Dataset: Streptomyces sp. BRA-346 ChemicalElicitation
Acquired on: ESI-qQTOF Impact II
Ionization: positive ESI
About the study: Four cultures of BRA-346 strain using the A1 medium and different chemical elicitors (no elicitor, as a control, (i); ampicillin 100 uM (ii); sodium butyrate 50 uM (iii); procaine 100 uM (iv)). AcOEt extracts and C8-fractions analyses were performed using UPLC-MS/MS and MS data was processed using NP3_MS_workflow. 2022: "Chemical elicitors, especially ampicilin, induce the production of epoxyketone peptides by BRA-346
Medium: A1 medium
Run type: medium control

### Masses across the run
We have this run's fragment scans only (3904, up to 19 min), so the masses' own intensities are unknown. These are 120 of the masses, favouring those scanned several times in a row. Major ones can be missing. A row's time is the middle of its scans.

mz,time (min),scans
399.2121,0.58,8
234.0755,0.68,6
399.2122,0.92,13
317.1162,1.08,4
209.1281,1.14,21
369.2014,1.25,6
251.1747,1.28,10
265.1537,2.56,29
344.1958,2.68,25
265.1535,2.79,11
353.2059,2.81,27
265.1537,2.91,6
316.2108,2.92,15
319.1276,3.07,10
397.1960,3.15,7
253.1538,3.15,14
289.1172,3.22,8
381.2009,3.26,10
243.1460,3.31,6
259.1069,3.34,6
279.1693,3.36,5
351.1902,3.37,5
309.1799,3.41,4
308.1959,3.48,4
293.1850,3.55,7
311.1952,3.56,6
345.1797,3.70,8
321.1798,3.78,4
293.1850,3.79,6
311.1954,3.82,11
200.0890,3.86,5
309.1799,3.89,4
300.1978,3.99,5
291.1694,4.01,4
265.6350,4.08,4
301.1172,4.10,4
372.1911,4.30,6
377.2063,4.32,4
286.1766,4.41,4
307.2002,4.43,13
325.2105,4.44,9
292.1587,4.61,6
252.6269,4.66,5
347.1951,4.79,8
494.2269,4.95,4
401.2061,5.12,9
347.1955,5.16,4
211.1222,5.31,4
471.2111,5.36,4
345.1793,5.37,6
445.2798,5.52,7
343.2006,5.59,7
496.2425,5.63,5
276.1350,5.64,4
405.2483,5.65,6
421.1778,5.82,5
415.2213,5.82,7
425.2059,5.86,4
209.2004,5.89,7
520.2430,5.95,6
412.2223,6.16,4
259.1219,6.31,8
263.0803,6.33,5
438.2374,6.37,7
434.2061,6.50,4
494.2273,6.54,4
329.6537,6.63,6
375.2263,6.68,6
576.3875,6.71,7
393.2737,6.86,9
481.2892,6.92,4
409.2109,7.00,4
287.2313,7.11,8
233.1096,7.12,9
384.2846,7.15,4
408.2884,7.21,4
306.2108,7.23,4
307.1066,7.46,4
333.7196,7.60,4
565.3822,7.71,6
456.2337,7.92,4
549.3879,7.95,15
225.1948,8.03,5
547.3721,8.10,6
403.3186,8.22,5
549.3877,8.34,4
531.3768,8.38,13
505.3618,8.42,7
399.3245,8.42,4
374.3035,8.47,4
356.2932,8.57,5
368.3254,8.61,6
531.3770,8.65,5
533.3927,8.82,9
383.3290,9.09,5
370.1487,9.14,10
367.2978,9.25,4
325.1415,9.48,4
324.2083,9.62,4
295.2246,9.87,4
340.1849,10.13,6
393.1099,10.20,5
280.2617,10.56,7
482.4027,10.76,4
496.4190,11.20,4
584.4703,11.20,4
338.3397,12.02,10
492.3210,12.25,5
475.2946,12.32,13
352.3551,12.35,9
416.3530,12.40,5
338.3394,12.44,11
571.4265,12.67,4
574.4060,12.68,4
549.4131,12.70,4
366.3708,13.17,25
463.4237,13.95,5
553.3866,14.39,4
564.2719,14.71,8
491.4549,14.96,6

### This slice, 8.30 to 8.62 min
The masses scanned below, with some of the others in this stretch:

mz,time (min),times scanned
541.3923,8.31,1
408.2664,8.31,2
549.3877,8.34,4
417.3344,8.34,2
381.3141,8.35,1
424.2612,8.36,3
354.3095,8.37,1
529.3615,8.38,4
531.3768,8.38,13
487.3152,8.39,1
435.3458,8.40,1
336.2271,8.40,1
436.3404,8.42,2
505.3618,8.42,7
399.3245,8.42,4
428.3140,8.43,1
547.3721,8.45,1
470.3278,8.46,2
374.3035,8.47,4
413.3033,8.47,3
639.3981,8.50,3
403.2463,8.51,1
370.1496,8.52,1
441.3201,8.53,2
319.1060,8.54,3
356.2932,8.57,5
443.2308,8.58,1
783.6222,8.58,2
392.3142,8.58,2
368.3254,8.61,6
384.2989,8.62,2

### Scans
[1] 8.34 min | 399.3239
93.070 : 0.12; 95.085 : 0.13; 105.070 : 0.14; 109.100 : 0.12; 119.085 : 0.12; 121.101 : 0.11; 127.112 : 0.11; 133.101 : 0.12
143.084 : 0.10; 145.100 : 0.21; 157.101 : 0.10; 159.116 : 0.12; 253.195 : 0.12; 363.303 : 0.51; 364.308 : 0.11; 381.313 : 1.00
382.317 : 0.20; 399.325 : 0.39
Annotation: Ion formula C27H43O2+; adduct and structure open.
Assigned peaks:
  93.070 C7H9+
  95.085 C7H11+
  105.070 C8H9+
  109.100 C8H13+
  119.085 C9H11+
  121.101 C9H13+
  127.112 C8H15O+
  133.101 C10H13+
  143.084 C11H11+
  145.100 C11H13+
  157.101 C12H13+
  159.116 C12H15+
  253.195 C19H25+
  363.303 C27H39+ loss of 2 H2O
  381.313 C27H41O+ loss of H2O
  399.325 C27H43O2+ (precursor)

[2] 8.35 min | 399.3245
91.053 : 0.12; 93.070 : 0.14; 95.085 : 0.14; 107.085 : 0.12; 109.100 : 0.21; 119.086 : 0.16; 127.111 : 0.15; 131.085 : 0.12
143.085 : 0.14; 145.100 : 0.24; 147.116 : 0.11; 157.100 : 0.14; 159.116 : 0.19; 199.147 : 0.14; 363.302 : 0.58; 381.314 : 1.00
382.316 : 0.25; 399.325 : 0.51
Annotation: Ion formula C27H43O2+; adduct and structure open. Likely class: Steroids and steroid derivatives.
Assigned peaks:
  91.053 C7H7+
  93.070 C7H9+
  95.085 C7H11+
  107.085 C8H11+
  109.100 C8H13+
  119.086 C9H11+
  127.111 C8H15O+
  131.085 C10H11+
  143.085 C11H11+
  145.100 C11H13+
  147.116 C11H15+
  157.100 C12H13+
  159.116 C12H15+
  199.147 C15H19+
  363.302 C27H39+ loss of 2 H2O
  381.314 C27H41O+ loss of H2O
  399.325 C27H43O2+ (precursor)

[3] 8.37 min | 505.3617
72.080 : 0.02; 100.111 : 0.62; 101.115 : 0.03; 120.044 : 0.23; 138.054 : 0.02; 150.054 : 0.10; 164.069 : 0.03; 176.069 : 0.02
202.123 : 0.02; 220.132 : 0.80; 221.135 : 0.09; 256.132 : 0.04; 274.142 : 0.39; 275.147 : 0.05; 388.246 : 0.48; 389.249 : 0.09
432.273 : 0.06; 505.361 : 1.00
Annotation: Low-mass fragments fit 100.111 C6H14N+. Candidate ion formulas, none certain: C29H49N2O5+ 0.32.

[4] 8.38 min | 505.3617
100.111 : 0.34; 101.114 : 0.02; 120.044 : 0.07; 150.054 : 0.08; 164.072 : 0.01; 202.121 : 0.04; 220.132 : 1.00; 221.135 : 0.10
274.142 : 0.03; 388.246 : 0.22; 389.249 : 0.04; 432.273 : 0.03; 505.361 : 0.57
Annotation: Low-mass fragments fit 100.111 C6H14N+. Candidate ion formulas, none certain: C29H49N2O5+ 0.33.

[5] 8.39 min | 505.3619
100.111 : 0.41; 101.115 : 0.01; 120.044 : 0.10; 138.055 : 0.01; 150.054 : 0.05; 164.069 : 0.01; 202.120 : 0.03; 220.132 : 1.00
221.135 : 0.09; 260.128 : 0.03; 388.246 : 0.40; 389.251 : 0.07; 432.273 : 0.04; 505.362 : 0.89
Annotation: Low-mass fragments fit 100.111 C6H14N+. Candidate ion formulas, none certain: C29H49N2O5+ 0.25.

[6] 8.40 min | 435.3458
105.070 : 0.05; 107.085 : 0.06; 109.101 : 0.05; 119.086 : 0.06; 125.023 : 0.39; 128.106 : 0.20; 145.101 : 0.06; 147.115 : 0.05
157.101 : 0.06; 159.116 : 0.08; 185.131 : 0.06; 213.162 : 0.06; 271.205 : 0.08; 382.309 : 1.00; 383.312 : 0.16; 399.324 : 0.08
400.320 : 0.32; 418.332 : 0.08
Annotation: Ion formula C27H47O4+; adduct and structure open. Likely class: Steroids and steroid derivatives.
Assigned peaks:
  105.070 C8H9+
  107.085 C8H11+
  109.101 C8H13+
  119.086 C9H11+
  125.023 C6H5O3+
  145.101 C11H13+
  147.115 C11H15+
  157.101 C12H13+
  159.116 C12H15+
  185.131 C14H17+
  213.162 C16H21+
  399.324 C27H43O2+ loss of 2 H2O

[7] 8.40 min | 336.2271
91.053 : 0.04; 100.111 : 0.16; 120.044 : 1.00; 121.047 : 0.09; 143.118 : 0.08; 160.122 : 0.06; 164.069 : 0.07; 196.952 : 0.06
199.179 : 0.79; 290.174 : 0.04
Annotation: C18H30N3O3+; most likely C18H29N3O3 as [M+H]+. No structure assigned.
Assigned peaks:
  100.111 C6H14N+
  143.118 C7H15N2O+
  164.069 C9H10NO2+
  199.179 C11H23N2O+
  290.174 C17H24NO3+ loss of CH6N2

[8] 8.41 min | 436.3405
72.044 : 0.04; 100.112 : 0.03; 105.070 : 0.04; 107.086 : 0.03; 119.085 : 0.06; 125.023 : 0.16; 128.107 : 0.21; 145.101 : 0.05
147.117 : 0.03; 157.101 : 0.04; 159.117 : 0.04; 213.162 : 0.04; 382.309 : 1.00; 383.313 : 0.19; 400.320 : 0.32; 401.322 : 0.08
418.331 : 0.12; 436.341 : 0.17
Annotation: C26H46NO4+; most likely C26H45NO4 as [M+H]+. No structure assigned. Likely class: Steroids and steroid derivatives.
Assigned peaks:
  105.070 C8H9+
  119.085 C9H11+
  125.023 C6H5O3+
  128.107 C7H14NO+
  145.101 C11H13+
  213.162 C16H21+
  382.309 C26H40NO+ loss of 3 H2O
  400.320 C26H42NO2+ loss of 2 H2O
  418.331 C26H44NO3+ loss of H2O
  436.341 C26H46NO4+ (precursor)

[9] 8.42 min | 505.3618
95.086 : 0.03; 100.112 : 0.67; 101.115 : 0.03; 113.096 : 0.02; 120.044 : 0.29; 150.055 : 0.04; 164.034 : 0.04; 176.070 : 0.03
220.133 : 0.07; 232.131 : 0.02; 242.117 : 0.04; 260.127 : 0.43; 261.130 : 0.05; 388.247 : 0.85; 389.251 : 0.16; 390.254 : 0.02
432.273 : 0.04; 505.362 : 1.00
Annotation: Low-mass fragments fit 100.112 C6H14N+. Candidate ion formulas, none certain: C29H49N2O5+ 0.29.

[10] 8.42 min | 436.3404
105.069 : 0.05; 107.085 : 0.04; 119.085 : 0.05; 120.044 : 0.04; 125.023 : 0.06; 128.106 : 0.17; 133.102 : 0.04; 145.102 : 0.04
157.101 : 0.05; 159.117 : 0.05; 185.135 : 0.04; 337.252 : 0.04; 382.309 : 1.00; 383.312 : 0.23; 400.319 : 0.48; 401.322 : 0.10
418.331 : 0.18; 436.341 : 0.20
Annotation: C26H46NO4+; most likely C26H45NO4 as [M+H]+. No structure assigned. Likely class: Steroids and steroid derivatives.
Assigned peaks:
  105.069 C8H9+
  107.085 C8H11+
  119.085 C9H11+
  125.023 C6H5O3+
  128.106 C7H14NO+
  157.101 C12H13+
  159.117 C12H15+
  382.309 C26H40NO+ loss of 3 H2O
  400.319 C26H42NO2+ loss of 2 H2O
  418.331 C26H44NO3+ loss of H2O
  436.341 C26H46NO4+ (precursor)

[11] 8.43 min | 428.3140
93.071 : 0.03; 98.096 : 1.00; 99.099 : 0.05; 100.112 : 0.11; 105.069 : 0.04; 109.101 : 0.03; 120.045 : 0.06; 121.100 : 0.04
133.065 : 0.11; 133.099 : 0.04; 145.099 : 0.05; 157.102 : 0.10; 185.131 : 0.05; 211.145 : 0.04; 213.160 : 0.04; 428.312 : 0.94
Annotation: C27H42NO3+; most likely C27H41NO3 as [M+H]+. No structure assigned.
Possible structures for C27H41NO3 [M+H]+ (probability):
  Peimisine, CC1=C2CC3C(CC(=O)C4CC(O)CCC43C)C2CCC12OC1CC(C)CNC1C2C: 19%
  CC1CCC2C(C)C3CCC4(O)C(CC5C4CC(=O)C4CC(=O)CCC45C)C3CN2C1: 6%
  CC1CCC2C(C)C3CC(O)C4C(=C3CN2C1)CC1C4CC(=O)C2CC(O)CCC21C (in silico): 4%
  not listed: 71%
Assigned peaks:
  98.096 C6H12N+
  100.112 C6H14N+
  105.069 C8H9+
  121.100 C9H13+
  145.099 C11H13+
  185.131 C14H17+
  428.312 C27H42NO3+ (precursor)

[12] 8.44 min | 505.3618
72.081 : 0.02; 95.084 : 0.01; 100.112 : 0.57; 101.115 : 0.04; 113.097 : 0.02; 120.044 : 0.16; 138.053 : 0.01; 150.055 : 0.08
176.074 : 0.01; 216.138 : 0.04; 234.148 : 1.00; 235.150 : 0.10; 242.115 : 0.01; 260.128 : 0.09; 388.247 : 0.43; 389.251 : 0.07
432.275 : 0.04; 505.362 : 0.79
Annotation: Low-mass fragments fit 100.112 C6H14N+. Candidate ion formulas, none certain: C29H49N2O5+ 0.34.

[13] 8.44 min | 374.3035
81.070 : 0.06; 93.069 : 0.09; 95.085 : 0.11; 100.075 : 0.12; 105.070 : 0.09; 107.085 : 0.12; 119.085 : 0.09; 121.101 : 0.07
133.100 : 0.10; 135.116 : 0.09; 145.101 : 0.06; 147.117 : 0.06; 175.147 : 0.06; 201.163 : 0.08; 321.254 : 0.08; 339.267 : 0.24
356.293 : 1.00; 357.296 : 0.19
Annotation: Level 3: related to the [M+H-H2O]+ ion of ChenoDeoxyCholic acid, CC(CCC(=O)O)C1CCC2C3C(O)CC4CC(O)CCC4(C)C3CCC12C, with +HN -O (-0.9840 Da). (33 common, 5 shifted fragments) That gives C24H40NO2+. Reads as O replaced by NH (such as acid to amide). Treat the relationship as a lead only.
Assigned peaks:
  81.070 C6H9+
  93.069 C7H9+
  95.085 C7H11+
  100.075 C5H10NO+
  105.070 C8H9+
  107.085 C8H11+
  119.085 C9H11+
  121.101 C9H13+
  133.100 C10H13+
  135.116 C10H15+
  145.101 C11H13+
  147.117 C11H15+
  175.147 C13H19+
  201.163 C15H21+
  321.254 C24H33+ loss of 2 H2O + NH3
  339.267 C24H35O+ loss of H2O + NH3
  356.293 C24H38NO+ loss of H2O

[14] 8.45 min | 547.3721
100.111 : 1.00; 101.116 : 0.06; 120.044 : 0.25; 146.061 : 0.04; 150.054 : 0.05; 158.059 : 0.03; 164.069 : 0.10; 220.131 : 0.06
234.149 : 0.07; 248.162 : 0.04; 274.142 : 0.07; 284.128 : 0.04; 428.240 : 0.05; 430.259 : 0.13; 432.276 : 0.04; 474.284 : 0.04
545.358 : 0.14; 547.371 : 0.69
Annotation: Ion formula probably C31H51N2O6+.
Assigned peaks:
  100.111 C6H14N+
  150.054 C8H8NO2+
  164.069 C9H10NO2+
  220.131 C13H18NO2+
  234.149 C14H20NO2+
  274.142 C16H20NO3+
  547.371 C31H51N2O6+ (precursor)

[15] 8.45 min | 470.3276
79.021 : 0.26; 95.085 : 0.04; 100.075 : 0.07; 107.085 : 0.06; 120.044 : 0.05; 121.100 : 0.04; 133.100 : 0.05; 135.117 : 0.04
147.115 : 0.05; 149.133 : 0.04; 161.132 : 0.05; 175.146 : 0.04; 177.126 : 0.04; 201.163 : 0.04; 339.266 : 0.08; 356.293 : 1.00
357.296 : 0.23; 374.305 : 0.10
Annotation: Candidate ion formulas, none certain: C26H48NO4S+ 0.60; C29H44NO4+ 0.15. If right, neutral C26H47NO4S, [M+H]+. If C26H48NO4S+: fragment formulas: 356.293 C24H38NO+, 339.266 C24H35O+, 201.163 C15H21+, 177.126 C12H17O+, 161.132 C12H17+, 147.115 C11H15+, 133.100 C10H13+, 107.085 C8H11+, 100.075 C5H10NO+, 79.021 C2H7OS+.

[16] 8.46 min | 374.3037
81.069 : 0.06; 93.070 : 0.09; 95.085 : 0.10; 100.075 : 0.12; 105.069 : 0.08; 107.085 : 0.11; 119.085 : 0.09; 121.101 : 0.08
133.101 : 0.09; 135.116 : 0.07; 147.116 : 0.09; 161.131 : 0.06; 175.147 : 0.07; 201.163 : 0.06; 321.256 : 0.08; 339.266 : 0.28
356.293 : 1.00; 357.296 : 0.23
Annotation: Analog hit: ChenoDeoxyCholic acid | CC(CCC(=O)O)C1CCC2C3C(O)CC4CC(O)CCC4(C)C3CCC12C | [M+H-H2O]+ | delta -0.9840 | +HN -O. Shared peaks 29, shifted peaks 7. That gives C24H40NO2+. Most simply O replaced by NH (such as acid to amide), position undetermined. Treat the relationship as a lead only.
Assigned peaks:
  81.069 C6H9+
  93.070 C7H9+
  95.085 C7H11+
  100.075 C5H10NO+
  105.069 C8H9+
  107.085 C8H11+
  119.085 C9H11+
  121.101 C9H13+
  133.101 C10H13+
  135.116 C10H15+
  147.116 C11H15+
  161.131 C12H17+
  175.147 C13H19+
  201.163 C15H21+
  321.256 C24H33+ loss of 2 H2O + NH3
  339.266 C24H35O+ loss of H2O + NH3
  356.293 C24H38NO+ loss of H2O

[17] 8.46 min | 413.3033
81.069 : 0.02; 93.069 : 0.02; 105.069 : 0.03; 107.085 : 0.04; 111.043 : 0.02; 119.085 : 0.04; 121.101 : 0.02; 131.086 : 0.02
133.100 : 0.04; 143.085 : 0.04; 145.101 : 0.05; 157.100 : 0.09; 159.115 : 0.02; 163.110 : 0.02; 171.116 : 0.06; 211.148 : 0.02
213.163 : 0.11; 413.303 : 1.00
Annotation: Ion formula C27H41O3+; adduct and structure open.
Assigned peaks:
  81.069 C6H9+
  93.069 C7H9+
  105.069 C8H9+
  107.085 C8H11+
  111.043 C6H7O2+
  119.085 C9H11+
  121.101 C9H13+
  131.086 C10H11+
  133.100 C10H13+
  143.085 C11H11+
  145.101 C11H13+
  157.100 C12H13+
  159.115 C12H15+
  163.110 C11H15O+
  171.116 C13H15+
  211.148 C16H19+
  213.163 C16H21+
  413.303 C27H41O3+ (precursor)

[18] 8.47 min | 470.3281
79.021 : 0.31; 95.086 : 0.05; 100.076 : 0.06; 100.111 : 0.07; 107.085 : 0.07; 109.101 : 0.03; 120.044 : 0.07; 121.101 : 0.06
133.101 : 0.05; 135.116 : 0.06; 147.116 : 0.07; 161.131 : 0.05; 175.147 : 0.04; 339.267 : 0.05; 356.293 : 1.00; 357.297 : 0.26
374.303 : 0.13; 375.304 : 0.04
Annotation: Candidate ion formulas, none certain: C26H48NO4S+ 0.54. If right, neutral C26H47NO4S, [M+H]+. If C26H48NO4S+: fragment formulas: 374.303 C24H40NO2+, 356.293 C24H38NO+, 161.131 C12H17+, 147.116 C11H15+, 135.116 C10H15+, 133.101 C10H13+, 121.101 C9H13+, 107.085 C8H11+, 100.111 C6H14N+, 100.076 C5H10NO+, 95.086 C7H11+, 79.021 C2H7OS+.

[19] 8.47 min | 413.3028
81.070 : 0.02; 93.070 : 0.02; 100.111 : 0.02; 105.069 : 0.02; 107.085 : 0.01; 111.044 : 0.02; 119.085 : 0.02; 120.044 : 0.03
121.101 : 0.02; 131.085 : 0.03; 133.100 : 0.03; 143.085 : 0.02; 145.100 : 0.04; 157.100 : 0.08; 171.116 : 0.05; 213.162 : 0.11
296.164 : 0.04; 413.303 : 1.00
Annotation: Ion formula C27H41O3+; adduct and structure open.
Assigned peaks:
  81.070 C6H9+
  93.070 C7H9+
  105.069 C8H9+
  107.085 C8H11+
  111.044 C6H7O2+
  119.085 C9H11+
  121.101 C9H13+
  131.085 C10H11+
  133.100 C10H13+
  143.085 C11H11+
  145.100 C11H13+
  157.100 C12H13+
  171.116 C13H15+
  213.162 C16H21+
  413.303 C27H41O3+ (precursor)

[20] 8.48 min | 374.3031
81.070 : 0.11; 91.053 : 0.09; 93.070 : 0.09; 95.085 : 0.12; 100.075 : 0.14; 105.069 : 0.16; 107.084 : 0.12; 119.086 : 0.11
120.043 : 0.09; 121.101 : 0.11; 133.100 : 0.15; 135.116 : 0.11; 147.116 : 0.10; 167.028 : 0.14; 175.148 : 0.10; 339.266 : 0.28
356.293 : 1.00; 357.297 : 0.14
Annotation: Level 3: related to the [M+H-H2O]+ ion of ChenoDeoxyCholic acid, CC(CCC(=O)O)C1CCC2C3C(O)CC4CC(O)CCC4(C)C3CCC12C, with +HN -O (-0.9840 Da). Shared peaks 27, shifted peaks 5. Ion formula C24H40NO2+. Suggests O replaced by NH (such as acid to amide). The link is tentative.
Assigned peaks:
  81.070 C6H9+
  91.053 C7H7+
  93.070 C7H9+
  95.085 C7H11+
  100.075 C5H10NO+
  105.069 C8H9+
  107.084 C8H11+
  119.086 C9H11+
  121.101 C9H13+
  133.100 C10H13+
  135.116 C10H15+
  147.116 C11H15+
  175.148 C13H19+
  339.266 C24H35O+ loss of H2O + NH3
  356.293 C24H38NO+ loss of H2O

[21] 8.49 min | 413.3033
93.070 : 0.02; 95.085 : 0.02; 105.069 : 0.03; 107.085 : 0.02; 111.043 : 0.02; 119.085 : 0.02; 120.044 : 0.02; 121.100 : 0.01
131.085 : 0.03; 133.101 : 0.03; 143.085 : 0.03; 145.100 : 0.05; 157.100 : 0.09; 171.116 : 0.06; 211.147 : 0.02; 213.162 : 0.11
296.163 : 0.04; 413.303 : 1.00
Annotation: Ion formula C27H41O3+; adduct and structure open.
Assigned peaks:
  93.070 C7H9+
  95.085 C7H11+
  105.069 C8H9+
  107.085 C8H11+
  111.043 C6H7O2+
  119.085 C9H11+
  121.100 C9H13+
  131.085 C10H11+
  133.101 C10H13+
  143.085 C11H11+
  145.100 C11H13+
  157.100 C12H13+
  171.116 C13H15+
  211.147 C16H19+
  213.162 C16H21+
  413.303 C27H41O3+ (precursor)

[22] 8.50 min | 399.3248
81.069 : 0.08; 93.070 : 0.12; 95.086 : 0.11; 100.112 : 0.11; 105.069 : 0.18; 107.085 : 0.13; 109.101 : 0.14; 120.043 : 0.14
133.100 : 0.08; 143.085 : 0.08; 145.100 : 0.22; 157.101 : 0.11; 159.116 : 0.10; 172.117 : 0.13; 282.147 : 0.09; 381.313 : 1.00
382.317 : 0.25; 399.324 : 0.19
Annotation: Ion formula probably C27H43O2+.
Assigned peaks:
  81.069 C6H9+
  93.070 C7H9+
  95.086 C7H11+
  105.069 C8H9+
  107.085 C8H11+
  109.101 C8H13+
  133.100 C10H13+
  143.085 C11H11+
  145.100 C11H13+
  157.101 C12H13+
  159.116 C12H15+
  381.313 C27H41O+ loss of H2O
  399.324 C27H43O2+ (precursor)

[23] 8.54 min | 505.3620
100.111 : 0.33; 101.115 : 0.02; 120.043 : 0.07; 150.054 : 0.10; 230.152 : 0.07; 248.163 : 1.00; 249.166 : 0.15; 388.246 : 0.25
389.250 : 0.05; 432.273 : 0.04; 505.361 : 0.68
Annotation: Low-mass fragments fit 100.111 C6H14N+. Candidate ion formulas, none certain: C26H53N2O5S+ 0.12.

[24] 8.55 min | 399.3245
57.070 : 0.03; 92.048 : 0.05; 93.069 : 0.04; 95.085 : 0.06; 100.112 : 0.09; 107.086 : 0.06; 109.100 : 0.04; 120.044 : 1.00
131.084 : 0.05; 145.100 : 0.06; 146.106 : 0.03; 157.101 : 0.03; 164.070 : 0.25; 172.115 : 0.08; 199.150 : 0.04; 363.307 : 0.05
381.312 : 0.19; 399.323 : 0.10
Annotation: Ion formula probably C27H43O2+. A better scan would help confirm this. Much of the strong signal is not assigned to this ion.

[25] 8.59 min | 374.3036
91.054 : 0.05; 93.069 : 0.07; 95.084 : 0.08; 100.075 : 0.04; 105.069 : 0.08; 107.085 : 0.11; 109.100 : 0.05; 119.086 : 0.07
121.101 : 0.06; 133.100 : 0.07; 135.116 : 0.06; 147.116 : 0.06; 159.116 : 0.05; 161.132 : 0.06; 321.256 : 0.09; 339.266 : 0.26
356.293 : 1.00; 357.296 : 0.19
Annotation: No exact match. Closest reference: Deoxycholic acid, CC(CCC(=O)O)C1CCC2C3CCC4CC(O)CCC4(C)C3CC(O)C12C ([M+H-H2O]+ 375.2894), shifted by -0.9840 (+HN -O). 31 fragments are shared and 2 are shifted. Ion formula C24H40NO2+. Suggests O replaced by NH (such as acid to amide). The scaffold is a hypothesis.
Assigned peaks:
  91.054 C7H7+
  93.069 C7H9+
  95.084 C7H11+
  105.069 C8H9+
  107.085 C8H11+
  109.100 C8H13+
  119.086 C9H11+
  121.101 C9H13+
  133.100 C10H13+
  135.116 C10H15+
  147.116 C11H15+
  159.116 C12H15+
  161.132 C12H17+
  321.256 C24H33+ loss of 2 H2O + NH3
  339.266 C24H35O+ loss of H2O + NH3
  356.293 C24H38NO+ loss of H2O

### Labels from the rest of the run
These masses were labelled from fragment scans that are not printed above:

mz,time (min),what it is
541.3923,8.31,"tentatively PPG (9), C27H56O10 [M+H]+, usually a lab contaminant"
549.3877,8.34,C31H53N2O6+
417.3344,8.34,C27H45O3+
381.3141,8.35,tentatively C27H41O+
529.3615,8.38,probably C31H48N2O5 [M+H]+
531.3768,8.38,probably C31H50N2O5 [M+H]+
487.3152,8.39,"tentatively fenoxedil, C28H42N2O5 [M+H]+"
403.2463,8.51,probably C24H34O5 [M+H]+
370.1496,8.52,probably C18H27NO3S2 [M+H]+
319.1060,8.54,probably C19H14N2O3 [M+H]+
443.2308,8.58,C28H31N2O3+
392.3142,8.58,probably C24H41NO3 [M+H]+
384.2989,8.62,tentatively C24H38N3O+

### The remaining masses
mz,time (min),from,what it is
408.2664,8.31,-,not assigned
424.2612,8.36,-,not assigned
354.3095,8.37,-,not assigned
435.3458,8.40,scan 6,C27H47O4+
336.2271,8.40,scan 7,probably C18H29N3O3 [M+H]+
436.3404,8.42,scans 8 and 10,probably C26H45NO4 [M+H]+
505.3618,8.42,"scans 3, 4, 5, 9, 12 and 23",not assigned
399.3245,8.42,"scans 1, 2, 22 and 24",C27H43O2+
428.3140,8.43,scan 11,probably C27H41NO3 [M+H]+
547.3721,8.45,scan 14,tentatively C31H51N2O6+
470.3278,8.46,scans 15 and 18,not assigned
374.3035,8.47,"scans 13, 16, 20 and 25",C24H40NO2+
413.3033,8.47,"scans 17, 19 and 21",C27H41O3+
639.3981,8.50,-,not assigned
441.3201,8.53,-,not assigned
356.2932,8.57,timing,probably [M+H-2H2O]+ of the molecule that gives 392.3142 (C24H41NO3)
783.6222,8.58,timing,probably [2M+H]+ of the molecule that gives 392.3142 (C24H41NO3)
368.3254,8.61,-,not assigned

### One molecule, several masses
- At 8.58 min, 3 masses probably come from one molecule, C24H41NO3: 392.3142 [M+H]+, 356.2932 [M+H-2H2O]+ and 783.6222 [2M+H]+.